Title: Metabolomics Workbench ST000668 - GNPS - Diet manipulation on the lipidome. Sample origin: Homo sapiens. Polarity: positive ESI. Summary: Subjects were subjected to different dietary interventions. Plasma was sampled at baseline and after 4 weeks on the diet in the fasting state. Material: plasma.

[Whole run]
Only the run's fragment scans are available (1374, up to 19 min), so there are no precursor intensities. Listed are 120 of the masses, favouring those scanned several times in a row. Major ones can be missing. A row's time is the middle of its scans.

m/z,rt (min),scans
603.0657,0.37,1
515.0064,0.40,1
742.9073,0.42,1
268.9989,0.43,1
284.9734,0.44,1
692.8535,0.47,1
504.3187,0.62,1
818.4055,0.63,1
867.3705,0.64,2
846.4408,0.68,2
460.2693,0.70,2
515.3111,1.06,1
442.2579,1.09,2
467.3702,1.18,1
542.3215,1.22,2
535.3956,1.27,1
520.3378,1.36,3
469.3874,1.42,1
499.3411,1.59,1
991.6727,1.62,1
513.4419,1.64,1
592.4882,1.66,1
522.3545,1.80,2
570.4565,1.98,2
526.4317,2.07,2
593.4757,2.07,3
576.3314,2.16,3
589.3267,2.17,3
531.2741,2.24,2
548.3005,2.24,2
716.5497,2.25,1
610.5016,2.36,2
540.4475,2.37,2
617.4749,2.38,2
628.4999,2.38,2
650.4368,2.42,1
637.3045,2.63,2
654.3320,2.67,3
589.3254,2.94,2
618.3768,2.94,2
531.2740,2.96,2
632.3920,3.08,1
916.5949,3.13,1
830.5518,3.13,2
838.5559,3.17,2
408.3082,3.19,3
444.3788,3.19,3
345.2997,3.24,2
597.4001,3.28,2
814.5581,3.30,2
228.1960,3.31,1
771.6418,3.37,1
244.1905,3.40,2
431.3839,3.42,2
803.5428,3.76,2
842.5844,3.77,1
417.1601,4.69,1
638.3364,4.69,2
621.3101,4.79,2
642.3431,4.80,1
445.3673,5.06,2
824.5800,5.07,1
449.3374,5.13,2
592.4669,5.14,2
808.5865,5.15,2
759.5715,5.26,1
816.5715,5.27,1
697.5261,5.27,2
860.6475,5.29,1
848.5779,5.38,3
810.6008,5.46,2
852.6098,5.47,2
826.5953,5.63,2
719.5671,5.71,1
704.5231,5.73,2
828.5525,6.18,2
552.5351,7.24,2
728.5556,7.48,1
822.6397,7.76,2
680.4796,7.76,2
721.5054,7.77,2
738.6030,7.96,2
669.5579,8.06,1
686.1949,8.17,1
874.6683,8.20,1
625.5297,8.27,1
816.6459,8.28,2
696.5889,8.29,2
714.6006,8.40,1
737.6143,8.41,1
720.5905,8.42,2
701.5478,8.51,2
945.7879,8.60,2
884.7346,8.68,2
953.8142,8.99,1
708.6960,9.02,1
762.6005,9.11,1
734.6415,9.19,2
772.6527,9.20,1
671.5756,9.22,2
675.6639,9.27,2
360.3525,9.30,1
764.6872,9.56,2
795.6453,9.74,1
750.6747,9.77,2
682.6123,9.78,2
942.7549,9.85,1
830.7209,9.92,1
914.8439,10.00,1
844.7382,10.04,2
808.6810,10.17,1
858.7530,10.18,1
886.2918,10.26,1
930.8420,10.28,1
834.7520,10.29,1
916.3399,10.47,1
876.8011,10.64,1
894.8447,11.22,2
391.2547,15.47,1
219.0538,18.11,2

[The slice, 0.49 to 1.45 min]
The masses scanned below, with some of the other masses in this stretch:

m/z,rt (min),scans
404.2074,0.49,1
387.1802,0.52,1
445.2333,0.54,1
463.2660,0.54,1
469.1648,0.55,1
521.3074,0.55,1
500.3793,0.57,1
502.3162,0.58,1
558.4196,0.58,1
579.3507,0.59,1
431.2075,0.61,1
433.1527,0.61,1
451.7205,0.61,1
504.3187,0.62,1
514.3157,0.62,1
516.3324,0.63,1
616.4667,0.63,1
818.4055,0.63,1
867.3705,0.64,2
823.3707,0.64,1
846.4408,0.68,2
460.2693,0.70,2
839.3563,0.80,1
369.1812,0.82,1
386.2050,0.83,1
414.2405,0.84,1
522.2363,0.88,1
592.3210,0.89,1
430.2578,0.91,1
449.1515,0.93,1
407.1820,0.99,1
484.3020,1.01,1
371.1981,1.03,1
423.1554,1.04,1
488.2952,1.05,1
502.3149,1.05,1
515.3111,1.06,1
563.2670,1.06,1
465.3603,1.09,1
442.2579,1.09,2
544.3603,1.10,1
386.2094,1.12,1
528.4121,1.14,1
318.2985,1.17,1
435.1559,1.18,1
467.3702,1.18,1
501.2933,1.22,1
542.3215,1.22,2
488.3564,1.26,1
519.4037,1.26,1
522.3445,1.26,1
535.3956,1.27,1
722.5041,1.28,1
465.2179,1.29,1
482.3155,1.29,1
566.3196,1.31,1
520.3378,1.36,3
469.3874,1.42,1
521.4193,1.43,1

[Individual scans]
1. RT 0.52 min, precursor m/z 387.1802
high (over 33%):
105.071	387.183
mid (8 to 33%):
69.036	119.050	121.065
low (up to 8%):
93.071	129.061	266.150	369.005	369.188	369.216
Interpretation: Ion formula C22H27O6+; adduct and structure open. A better scan would help confirm this.

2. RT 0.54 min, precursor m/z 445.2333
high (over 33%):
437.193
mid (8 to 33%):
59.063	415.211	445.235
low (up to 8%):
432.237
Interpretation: Ion formula C24H33N2O6+; adduct and structure open. This ion alone may not settle the call. Much of the strong signal is not assigned to this ion.

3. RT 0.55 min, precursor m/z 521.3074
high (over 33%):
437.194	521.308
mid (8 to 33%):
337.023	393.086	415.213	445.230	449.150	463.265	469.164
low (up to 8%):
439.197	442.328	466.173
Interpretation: Tentative composition C24H50KO9+. A better scan would help confirm this. Much of the strong signal is not assigned to this ion.

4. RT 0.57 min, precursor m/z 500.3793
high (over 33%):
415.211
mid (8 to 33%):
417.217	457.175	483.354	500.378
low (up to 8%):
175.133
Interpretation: Tentative composition C24H54NO9+. A better scan would help confirm this. Much of the strong signal is not assigned to this ion.

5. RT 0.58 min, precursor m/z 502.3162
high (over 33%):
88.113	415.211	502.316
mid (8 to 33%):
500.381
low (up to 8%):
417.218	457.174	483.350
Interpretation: Low-mass fragments fit 88.113 C5H14N+. Tentative formulas, best first: C29H44NO6+ 0.50.

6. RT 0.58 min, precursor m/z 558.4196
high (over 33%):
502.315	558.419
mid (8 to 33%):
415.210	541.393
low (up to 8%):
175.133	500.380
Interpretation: Tentative composition C27H60NO10+. Much of the strong signal is not assigned to this ion.

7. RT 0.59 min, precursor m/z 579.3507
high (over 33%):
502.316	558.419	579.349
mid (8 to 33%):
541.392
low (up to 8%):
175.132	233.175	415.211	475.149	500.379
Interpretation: Tentative composition C27H56KO10+. This ion alone may not settle the call.

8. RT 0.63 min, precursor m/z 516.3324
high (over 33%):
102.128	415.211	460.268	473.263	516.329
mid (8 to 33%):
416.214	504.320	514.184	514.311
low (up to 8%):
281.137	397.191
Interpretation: Mass differences fit C4H8 to 460.268. Low-mass fragments fit 102.128 C6H16N+.

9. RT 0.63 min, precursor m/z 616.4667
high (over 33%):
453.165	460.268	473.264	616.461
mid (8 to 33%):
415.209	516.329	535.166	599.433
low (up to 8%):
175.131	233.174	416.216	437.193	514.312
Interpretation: Tentative composition C30H66NO11+. A better scan would help confirm this. Much of the strong signal is not assigned to this ion.

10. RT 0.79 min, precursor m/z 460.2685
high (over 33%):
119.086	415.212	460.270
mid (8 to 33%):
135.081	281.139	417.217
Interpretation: Tentative composition C26H38NO6+.
Annotated peaks:
- 119.086 = C9H11+
- 135.081 = C9H11O+
- 281.139 = C15H21O5+
- 415.212 = C24H31O6+
- 460.270 = precursor

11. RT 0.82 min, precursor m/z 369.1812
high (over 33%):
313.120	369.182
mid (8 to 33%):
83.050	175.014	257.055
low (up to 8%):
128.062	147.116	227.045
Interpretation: Tentative composition C21H25N2O4+.
Annotated peaks:
- 83.050 = C5H7O+
- 147.116 = C11H15+
- 227.045 = C12H7N2O3+
- 257.055 = C13H9N2O4+
- 313.120 = C17H17N2O4+
- 369.182 = precursor

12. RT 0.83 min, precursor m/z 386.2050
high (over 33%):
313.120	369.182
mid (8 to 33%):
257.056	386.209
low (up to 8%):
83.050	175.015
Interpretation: Tentative composition C19H33NO5P+.
Annotated peaks:
- 83.050 = C5H7O+
- 175.015 = C6H8O4P+
- 257.056 = C11H14O5P+
- 313.120 = C15H22O5P+
- 369.182 = C19H30O5P+
- 386.209 = precursor

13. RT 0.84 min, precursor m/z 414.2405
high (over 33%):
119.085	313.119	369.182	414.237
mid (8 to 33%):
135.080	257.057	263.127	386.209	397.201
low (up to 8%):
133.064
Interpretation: Mass differences fit C2H4 to 386.209, C2H7N to 369.182. Low-mass fragments fit 119.085 C9H11+. Tentative formulas, best first: C21H37NO5P+ 0.14.

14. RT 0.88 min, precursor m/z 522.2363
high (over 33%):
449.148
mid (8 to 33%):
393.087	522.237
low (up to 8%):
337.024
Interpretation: Tentative formulas, best first: C23H40NO10S+ 0.27.

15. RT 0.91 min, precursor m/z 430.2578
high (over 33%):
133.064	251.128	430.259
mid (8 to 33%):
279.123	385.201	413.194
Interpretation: Tentative formulas, best first: C25H36NO5+ 0.64. Under C25H36NO5+: assigned ions: 385.201 C23H29O5+, 279.123 C15H19O5+, 251.128 C14H19O4+, 133.064 C9H9O+.

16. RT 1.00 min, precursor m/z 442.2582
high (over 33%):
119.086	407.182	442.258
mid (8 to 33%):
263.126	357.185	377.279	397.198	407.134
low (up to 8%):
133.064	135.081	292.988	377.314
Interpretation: Mass differences fit C2H7N to 397.198. Low-mass fragments fit 119.086 C9H11+.

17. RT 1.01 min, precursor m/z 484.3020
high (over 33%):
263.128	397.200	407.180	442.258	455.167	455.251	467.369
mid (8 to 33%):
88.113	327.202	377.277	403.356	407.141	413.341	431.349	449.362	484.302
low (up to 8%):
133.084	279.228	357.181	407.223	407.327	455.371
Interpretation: Mass differences fit C3H6 to 442.258. Low-mass fragments fit 88.113 C5H14N+.

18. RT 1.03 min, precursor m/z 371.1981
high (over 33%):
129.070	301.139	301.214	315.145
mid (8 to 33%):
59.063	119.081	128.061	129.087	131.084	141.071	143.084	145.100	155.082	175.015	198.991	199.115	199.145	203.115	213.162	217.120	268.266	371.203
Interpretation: Low-mass fragments fit 141.071 C11H9+, 129.070 C10H9+.

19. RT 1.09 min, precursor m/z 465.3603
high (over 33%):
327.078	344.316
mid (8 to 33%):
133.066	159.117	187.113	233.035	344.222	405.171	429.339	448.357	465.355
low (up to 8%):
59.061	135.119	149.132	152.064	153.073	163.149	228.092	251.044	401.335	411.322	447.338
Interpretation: Mass differences fit 2 H2O to 429.339. Low-mass fragments fit 159.117 C12H15+.

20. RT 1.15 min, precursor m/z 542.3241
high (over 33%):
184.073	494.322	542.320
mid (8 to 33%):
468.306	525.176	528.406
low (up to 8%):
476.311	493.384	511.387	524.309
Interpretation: Ion formula C26H50NNaO7P+; adduct and structure open. This ion alone may not settle the call.

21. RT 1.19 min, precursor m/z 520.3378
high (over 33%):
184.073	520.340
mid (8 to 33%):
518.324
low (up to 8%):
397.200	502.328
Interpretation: Tentatively the lipid LPC 18:2 (C26H50NO7P, [M+H]+).
Annotated peaks:
- 184.073 = C5H15NO4P+
- 502.328 = C26H49NO6P+
- 520.340 = precursor

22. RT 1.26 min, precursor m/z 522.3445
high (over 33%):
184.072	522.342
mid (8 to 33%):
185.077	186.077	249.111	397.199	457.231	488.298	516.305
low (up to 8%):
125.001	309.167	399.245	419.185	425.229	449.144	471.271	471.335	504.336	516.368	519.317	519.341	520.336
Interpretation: Tentative composition C26H51NO7P+. What was isolated is the M+2 isotope of that ion.

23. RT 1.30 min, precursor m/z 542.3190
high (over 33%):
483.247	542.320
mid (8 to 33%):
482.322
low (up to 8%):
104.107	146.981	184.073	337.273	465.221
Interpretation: Likely formula C26H50NO7P ([M+Na]+, ion C26H50NNaO7P+). Class: Glycerophospholipids.
Annotated peaks:
- 104.107 = C5H14NO+
- 146.981 = C2H5NaO4P+
- 482.322 = C23H49NO7P+
- 483.247 = C23H41NaO7P+
- 542.320 = precursor

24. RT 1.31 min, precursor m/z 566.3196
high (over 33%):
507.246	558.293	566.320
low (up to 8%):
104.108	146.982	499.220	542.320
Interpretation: Likely formula C28H50NO7P ([M+Na]+, ion C28H50NNaO7P+). Class: Glycerophospholipids.
Annotated peaks:
- 104.108 = C5H14NO+
- 146.982 = C2H5NaO4P+
- 507.246 = C25H41NaO7P+
- 566.320 = precursor

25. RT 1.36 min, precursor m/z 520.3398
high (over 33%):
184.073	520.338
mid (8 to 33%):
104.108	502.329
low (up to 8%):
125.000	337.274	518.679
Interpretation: Level 3: LPC 18:2 | C26H50NO7P | [M+H]+.
Annotated peaks:
- 104.108 = C5H14NO+
- 125.000 = C2H6O4P+
- 184.073 = C5H15NO4P+
- 337.274 = C21H37O3+
- 502.329 = C26H49NO6P+
- 520.338 = precursor

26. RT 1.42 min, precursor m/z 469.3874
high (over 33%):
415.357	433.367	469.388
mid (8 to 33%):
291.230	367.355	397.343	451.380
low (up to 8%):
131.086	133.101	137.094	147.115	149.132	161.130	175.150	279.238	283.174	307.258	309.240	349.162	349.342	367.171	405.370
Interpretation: Likely formula C28H52O5 ([M+H]+, ion C28H53O5+).
Annotated peaks:
- 131.086 = C10H11+
- 133.101 = C10H13+
- 149.132 = C11H17+
- 367.355 = C24H47O2+
- 397.343 = C28H45O+
- 405.370 = C27H49O2+
- 415.357 = C28H47O2+
- 433.367 = C28H49O3+
- 451.380 = C28H51O4+
- 469.388 = precursor

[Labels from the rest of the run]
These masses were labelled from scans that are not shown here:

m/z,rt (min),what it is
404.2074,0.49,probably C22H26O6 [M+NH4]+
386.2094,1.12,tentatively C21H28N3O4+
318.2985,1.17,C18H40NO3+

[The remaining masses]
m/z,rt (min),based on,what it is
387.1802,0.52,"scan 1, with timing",probably [M+H]+ of the molecule that gives 404.2074 (C22H26O6)
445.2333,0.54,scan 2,probably C24H33N2O6+ (the spectrum may be mixed)
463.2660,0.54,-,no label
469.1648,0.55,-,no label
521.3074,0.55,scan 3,tentatively C24H50KO9+ (the spectrum may be mixed)
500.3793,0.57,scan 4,tentatively C24H54NO9+ (the spectrum may be mixed)
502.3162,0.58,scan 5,no label
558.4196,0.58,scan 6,tentatively C27H60NO10+ (the spectrum may be mixed)
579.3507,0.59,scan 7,tentatively C27H56KO10+
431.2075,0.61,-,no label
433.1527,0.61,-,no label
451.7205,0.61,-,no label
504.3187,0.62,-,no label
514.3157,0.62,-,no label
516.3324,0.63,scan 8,no label
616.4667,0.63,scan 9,"tentatively C30H66NO11+ (the spectrum may be mixed), in a PEG-type series, so probably a contaminant"
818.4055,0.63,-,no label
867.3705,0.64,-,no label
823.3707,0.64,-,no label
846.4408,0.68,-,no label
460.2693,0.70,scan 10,tentatively C26H38NO6+
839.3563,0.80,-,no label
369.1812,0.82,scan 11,tentatively C21H25N2O4+
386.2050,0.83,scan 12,tentatively C19H33NO5P+
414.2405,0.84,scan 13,no label
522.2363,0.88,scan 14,no label
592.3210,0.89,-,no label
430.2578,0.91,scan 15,no label
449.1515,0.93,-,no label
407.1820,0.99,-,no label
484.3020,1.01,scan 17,no label
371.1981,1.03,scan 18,no label
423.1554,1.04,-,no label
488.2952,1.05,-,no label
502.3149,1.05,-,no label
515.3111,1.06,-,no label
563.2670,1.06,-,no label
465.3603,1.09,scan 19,no label
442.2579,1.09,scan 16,no label
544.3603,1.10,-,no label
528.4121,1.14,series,"likely an ethoxylated polymer, in a series with steps of C2H4O"
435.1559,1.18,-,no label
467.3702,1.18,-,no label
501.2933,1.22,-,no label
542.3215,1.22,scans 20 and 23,probably C26H50NO7P [M+Na]+
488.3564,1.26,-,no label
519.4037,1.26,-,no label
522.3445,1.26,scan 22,perhaps an isotope peak of C26H51NO7P+
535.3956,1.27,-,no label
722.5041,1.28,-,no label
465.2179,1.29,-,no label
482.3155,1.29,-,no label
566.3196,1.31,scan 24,probably C28H50NO7P [M+Na]+
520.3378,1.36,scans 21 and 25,"LPC 18:2, C26H50NO7P [M+H]+"
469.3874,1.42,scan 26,probably C28H52O5 [M+H]+
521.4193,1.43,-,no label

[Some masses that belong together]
- At 0.49 min, 2 masses probably come from one molecule, C22H26O6: 404.2074 [M+NH4]+ and 387.1802 [M+H]+.